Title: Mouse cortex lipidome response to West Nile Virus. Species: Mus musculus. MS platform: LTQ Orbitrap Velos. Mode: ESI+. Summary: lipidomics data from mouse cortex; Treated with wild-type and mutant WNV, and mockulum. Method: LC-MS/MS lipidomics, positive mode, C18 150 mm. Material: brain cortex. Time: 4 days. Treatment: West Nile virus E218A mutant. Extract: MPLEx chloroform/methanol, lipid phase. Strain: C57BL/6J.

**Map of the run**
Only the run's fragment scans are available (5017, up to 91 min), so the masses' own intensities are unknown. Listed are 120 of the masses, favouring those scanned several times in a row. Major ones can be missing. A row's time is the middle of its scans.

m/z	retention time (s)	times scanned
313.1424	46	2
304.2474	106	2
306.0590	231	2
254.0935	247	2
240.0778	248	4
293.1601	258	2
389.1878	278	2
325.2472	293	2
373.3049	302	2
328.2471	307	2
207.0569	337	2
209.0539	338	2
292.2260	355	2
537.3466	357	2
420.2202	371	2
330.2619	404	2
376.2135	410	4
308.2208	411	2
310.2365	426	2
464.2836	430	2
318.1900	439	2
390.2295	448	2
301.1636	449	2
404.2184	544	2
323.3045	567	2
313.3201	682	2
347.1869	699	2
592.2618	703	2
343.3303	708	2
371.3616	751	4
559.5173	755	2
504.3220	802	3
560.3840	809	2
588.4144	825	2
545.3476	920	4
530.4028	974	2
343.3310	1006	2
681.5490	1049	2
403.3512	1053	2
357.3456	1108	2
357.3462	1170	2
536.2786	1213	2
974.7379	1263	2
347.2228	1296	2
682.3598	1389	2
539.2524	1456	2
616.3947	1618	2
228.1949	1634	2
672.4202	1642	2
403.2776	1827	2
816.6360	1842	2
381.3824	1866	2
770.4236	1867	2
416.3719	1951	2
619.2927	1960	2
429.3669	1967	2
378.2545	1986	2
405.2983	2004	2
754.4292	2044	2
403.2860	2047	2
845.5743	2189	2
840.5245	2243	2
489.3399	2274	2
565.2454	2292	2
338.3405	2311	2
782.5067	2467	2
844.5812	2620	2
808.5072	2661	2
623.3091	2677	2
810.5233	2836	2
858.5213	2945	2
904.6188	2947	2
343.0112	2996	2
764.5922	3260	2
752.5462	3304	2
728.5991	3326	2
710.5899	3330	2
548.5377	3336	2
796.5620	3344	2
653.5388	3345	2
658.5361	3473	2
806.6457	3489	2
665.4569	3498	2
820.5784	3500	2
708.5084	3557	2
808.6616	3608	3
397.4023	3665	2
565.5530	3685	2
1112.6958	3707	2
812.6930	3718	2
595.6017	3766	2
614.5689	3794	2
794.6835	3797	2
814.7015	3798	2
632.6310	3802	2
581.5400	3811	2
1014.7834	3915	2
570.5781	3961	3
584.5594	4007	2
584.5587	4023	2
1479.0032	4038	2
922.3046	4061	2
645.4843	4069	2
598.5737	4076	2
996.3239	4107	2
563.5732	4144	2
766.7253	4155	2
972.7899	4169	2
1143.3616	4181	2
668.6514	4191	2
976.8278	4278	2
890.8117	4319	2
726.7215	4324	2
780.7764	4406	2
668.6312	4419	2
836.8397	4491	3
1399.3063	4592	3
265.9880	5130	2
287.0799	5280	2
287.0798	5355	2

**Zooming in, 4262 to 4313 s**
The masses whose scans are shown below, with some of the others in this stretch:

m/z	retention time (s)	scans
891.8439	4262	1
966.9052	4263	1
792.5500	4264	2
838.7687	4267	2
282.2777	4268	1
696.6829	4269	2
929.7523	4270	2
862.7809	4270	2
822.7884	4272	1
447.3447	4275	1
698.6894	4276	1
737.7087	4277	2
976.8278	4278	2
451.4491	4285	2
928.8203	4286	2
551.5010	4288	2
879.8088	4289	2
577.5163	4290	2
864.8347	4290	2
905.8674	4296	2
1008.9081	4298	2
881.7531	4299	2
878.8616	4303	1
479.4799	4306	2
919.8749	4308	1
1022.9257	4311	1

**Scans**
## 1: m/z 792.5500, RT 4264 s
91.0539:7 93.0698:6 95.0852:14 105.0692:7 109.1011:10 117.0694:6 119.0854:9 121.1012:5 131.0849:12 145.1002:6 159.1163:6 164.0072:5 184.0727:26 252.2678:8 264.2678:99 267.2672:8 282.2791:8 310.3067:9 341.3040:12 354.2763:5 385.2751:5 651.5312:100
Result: Ion formula C45H79NO8P+; adduct and structure open. (p = 1.00). Class: Glycerophospholipids.
Peak assignments: 354.2763 = C17H41NO4P+; 341.3040 = C21H41O3+; 282.2791 = C18H36NO+; 267.2672 = C18H35O+; 264.2678 = C18H34N+; 252.2678 = C17H34N+; 184.0727 = C5H15NO4P+; 159.1163 = C12H15+; 145.1002 = C11H13+; 131.0849 = C10H11+; 121.1012 = C9H13+; 119.0854 = C9H11+; 117.0694 = C9H9+; 109.1011 = C8H13+; 105.0692 = C8H9+; 95.0852 = C7H11+; 93.0698 = C7H9+; 91.0539 = C7H7+

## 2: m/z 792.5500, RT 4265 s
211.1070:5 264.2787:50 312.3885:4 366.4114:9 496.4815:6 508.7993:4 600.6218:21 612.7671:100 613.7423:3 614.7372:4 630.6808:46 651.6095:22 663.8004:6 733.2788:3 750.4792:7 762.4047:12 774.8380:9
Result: Ion formula C45H79NO8P+; adduct and structure open. A better scan would help confirm this.

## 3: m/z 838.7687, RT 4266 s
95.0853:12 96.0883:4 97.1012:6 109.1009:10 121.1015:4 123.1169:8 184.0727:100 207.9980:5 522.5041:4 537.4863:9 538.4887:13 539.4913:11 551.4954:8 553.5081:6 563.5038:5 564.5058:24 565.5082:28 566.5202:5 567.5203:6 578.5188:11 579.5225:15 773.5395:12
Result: By mass alone: 123.1169 C9H15+, 109.1009 C8H13+, 97.1012 C7H13+, 95.0853 C7H11+. No formula scored well. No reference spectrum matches.

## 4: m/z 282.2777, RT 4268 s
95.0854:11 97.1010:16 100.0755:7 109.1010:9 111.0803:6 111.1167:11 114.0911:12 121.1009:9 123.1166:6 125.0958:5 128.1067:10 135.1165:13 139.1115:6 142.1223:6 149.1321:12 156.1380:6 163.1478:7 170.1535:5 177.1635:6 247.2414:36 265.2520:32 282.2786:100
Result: Tentatively the lipid FA 18:1 amide (C18H35NO, [M+H]+). (p = 0.53).
Peak assignments: 282.2786 = precursor; 265.2520 = C18H33O+ loss of NH3; 247.2414 = C18H31+ loss of H2O + NH3; 170.1535 = C10H20NO+ loss of C8H16; 156.1380 = C9H18NO+ loss of C9H18; 149.1321 = C11H17+; 142.1223 = C8H16NO+ loss of C10H20; 139.1115 = C9H15O+ loss of C9H21N; 135.1165 = C10H15+; 128.1067 = C7H14NO+ loss of C11H22; 125.0958 = C8H13O+ loss of C10H23N; 123.1166 = C9H15+ loss of C9H21NO; 121.1009 = C9H13+; 114.0911 = C6H12NO+ loss of C12H24; 111.1167 = C8H15+ loss of C10H21NO; 111.0803 = C7H11O+ loss of C11H25N; 109.1010 = C8H13+ loss of C10H23NO; 100.0755 = C5H10NO+ loss of C13H26; 97.1010 = C7H13+ loss of C11H23NO; 95.0854 = C7H11+ loss of C11H25NO

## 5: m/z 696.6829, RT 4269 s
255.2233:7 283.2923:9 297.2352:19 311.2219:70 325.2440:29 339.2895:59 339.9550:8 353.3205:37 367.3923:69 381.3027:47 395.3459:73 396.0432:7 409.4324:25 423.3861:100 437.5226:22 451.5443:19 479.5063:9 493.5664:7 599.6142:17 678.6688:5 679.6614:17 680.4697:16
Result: Ion formula probably C44H90NO4+.

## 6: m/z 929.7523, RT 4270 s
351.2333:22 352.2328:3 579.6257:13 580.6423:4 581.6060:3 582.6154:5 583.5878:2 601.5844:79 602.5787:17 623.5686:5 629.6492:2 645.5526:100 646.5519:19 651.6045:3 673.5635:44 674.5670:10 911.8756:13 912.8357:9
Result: Ion formula C59H102NaO6+; adduct and structure open. A better scan would help confirm this.

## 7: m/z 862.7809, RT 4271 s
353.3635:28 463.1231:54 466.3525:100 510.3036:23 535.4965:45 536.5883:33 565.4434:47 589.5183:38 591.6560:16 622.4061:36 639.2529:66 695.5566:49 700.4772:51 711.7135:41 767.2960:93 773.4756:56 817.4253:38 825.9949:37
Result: Ion formula probably C54H104NO6+.

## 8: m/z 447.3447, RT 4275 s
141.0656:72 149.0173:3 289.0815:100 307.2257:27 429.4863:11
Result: Ion formula probably C28H47O4+. Some main peaks are unassigned, so the spectrum may be mixed.

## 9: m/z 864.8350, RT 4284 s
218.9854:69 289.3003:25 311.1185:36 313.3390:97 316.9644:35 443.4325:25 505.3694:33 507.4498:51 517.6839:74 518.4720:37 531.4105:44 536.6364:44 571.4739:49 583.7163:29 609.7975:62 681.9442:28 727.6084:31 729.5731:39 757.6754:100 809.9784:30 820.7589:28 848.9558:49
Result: Ion formula probably C55H110NO5+. A better scan would help confirm this.

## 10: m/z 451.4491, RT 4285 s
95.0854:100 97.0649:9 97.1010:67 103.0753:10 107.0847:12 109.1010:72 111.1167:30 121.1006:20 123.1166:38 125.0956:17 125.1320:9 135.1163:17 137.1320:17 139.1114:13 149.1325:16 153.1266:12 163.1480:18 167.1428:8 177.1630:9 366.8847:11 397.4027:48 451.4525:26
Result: Ion formula probably C30H59O2+. A better scan would help confirm this. (p = 0.71).
Peak assignments: 451.4525 = precursor; 397.4027 = C26H53O2+ loss of C4H6; 177.1630 = C13H21+; 167.1428 = C11H19O+; 163.1480 = C12H19+; 153.1266 = C10H17O+; 149.1325 = C11H17+; 139.1114 = C9H15O+; 137.1320 = C10H17+; 135.1163 = C10H15+; 125.1320 = C9H17+; 125.0956 = C8H13O+; 123.1166 = C9H15+; 121.1006 = C9H13+; 111.1167 = C8H15+; 109.1010 = C8H13+; 107.0847 = C8H11+; 103.0753 = C5H11O2+; 97.1010 = C7H13+; 97.0649 = C6H9O+; 95.0854 = C7H11+
Structure candidates for C30H58O2 [M+H]+, most likely first: Cetyl myristoleate, CCCCC=CCCCCCCCC(=O)OCCCCCCCCCCCCCCCC 0.07; Lauryl oleate, CCCCCCCCC=CCCCCCCCC(=O)OCCCCCCCCCCCC 0.03; none of these 0.90

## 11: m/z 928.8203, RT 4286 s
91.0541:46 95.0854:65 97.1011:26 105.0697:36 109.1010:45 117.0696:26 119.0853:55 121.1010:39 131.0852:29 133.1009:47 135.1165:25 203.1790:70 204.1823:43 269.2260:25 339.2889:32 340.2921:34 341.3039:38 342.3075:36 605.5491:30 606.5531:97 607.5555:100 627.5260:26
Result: Ion formula probably C59H108NO6+. The selected precursor is its M+2 isotope peak. (p = 0.62)

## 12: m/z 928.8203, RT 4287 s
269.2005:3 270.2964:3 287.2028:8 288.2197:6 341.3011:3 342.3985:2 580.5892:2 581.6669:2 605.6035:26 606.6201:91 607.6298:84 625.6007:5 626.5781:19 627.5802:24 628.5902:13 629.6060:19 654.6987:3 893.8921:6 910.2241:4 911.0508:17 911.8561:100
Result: Ion formula probably C59H108NO6+. The selected precursor is its M+2 isotope peak.

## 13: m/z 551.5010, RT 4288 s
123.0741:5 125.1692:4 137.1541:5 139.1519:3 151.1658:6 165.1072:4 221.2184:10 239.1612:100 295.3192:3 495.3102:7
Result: Ion formula C35H67O4+; adduct and structure open. A better scan would help confirm this.

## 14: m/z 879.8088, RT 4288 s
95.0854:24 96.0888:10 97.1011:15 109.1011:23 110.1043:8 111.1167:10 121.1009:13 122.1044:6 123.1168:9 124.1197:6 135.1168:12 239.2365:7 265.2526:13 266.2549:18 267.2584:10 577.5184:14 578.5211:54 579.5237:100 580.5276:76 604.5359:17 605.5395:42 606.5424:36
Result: Ion formula probably C54H107N2O6+. A better scan would help confirm this. (p = 0.75).
Peak assignments: 606.5424 = C38H72NO4+; 605.5395 = C38H71NO4+•; 580.5276 = C36H70NO4+; 577.5184 = C37H69O4+; 265.2526 = C18H33O+; 239.2365 = C16H31O+; 135.1168 = C10H15+; 123.1168 = C9H15+; 121.1009 = C9H13+; 111.1167 = C8H15+; 109.1011 = C8H13+; 97.1011 = C7H13+; 95.0854 = C7H11+

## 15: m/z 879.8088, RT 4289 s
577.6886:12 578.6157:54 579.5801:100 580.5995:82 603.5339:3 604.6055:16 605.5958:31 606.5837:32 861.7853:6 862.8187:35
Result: Ion formula probably C54H107N2O6+. (p = 0.65).
Peak assignments: 606.5837 = C39H76NO3+; 605.5958 = C39H77N2O2+; 580.5995 = C38H78NO2+; 579.5801 = C37H75N2O2+

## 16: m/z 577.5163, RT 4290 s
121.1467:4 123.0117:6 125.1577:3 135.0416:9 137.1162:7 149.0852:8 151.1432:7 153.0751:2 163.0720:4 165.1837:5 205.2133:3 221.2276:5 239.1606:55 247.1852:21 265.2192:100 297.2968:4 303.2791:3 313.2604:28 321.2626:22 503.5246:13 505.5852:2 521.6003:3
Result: Ion formula C37H69O4+; adduct and structure open. A better scan would help confirm this.

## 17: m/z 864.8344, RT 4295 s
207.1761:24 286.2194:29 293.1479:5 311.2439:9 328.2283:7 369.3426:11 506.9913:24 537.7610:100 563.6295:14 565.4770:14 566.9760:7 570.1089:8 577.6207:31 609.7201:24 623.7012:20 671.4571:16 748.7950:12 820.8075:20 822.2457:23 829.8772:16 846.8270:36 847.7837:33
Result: Ion formula probably C55H110NO5+.

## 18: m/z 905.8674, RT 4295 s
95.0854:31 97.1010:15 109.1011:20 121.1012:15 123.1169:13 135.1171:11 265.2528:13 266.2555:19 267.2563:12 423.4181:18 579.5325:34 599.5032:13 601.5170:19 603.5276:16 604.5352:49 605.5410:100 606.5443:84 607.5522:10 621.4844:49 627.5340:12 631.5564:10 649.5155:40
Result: By mass alone: 135.1171 C10H15+, 123.1169 C9H15+, 121.1012 C9H13+, 109.1011 C8H13+, 97.1010 C7H13+, 95.0854 C7H11+. No formula scored well. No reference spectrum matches.

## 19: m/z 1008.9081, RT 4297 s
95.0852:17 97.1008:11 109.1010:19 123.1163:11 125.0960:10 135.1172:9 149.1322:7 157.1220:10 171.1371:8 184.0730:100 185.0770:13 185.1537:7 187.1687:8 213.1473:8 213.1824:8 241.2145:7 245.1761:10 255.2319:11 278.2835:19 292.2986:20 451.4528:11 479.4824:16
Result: By mass alone: 157.1220 C9H17O2+, 149.1322 C11H17+, 135.1172 C10H15+, 125.0960 C8H13O+, 123.1163 C9H15+, 109.1010 C8H13+, 97.1008 C7H13+, 95.0852 C7H11+. No formula scored well. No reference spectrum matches.

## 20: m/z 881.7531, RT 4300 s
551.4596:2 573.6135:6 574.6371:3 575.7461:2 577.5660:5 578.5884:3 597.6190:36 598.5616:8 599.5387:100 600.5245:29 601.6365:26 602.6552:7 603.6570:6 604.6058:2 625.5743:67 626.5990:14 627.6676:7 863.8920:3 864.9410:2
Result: C55H102NaO6+; most likely C55H102O6 as [M+Na]+. No structure assigned. (p = 0.90). Class: Glycerolipids. A better scan would help confirm this.
Peak assignments: 625.5743 = C39H77O5+; 597.6190 = C39H81O3+

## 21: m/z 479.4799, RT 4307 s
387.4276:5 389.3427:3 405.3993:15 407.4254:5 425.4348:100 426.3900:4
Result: Tentative formulas, best first: C32H63O2+, score 0.43. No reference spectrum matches.

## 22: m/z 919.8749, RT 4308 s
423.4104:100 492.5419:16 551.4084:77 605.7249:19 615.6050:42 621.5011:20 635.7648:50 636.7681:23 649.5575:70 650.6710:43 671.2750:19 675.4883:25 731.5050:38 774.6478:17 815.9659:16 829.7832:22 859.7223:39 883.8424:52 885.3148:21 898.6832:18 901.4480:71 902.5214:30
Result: Ion formula probably C58H115N2O5+. A better scan would help confirm this.

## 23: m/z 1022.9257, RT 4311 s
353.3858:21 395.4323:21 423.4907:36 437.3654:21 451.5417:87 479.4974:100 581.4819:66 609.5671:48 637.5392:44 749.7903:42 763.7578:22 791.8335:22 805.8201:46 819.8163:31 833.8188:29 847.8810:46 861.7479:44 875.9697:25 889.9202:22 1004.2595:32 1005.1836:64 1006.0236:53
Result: Ion formula probably C63H124NO8+. A better scan would help confirm this.

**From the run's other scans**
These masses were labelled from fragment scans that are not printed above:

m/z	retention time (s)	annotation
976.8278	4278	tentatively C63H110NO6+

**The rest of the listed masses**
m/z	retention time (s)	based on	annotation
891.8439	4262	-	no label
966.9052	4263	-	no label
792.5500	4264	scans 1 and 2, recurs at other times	C45H79NO8P+ (perhaps background, or a peak's tail)
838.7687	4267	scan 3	no label
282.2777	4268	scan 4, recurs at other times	tentatively FA 18:1 amide, C18H35NO [M+H]+, usually a lab contaminant (perhaps background, or a peak's tail)
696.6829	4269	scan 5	tentatively C44H90NO4+
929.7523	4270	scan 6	probably C59H102NaO6+
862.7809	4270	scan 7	tentatively C54H104NO6+
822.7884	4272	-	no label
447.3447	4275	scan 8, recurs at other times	tentatively C28H47O4+ (the spectrum may be mixed) (perhaps background, or a peak's tail)
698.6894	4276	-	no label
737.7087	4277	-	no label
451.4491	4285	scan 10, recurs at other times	tentatively C30H59O2+ (perhaps background, or a peak's tail)
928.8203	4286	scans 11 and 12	perhaps an isotope peak of C59H108NO6+
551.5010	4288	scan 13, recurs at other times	probably C35H67O4+ (perhaps background, or a peak's tail)
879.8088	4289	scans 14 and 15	tentatively C54H107N2O6+
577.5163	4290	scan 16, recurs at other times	probably C37H69O4+ (perhaps background, or a peak's tail)
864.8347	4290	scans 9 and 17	tentatively C55H110NO5+
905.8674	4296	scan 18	no label
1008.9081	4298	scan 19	no label
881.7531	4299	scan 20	probably C55H102O6 [M+Na]+
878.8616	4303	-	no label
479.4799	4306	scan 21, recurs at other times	no label (perhaps background, or a peak's tail)
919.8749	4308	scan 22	tentatively C58H115N2O5+
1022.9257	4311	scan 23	tentatively C63H124NO8+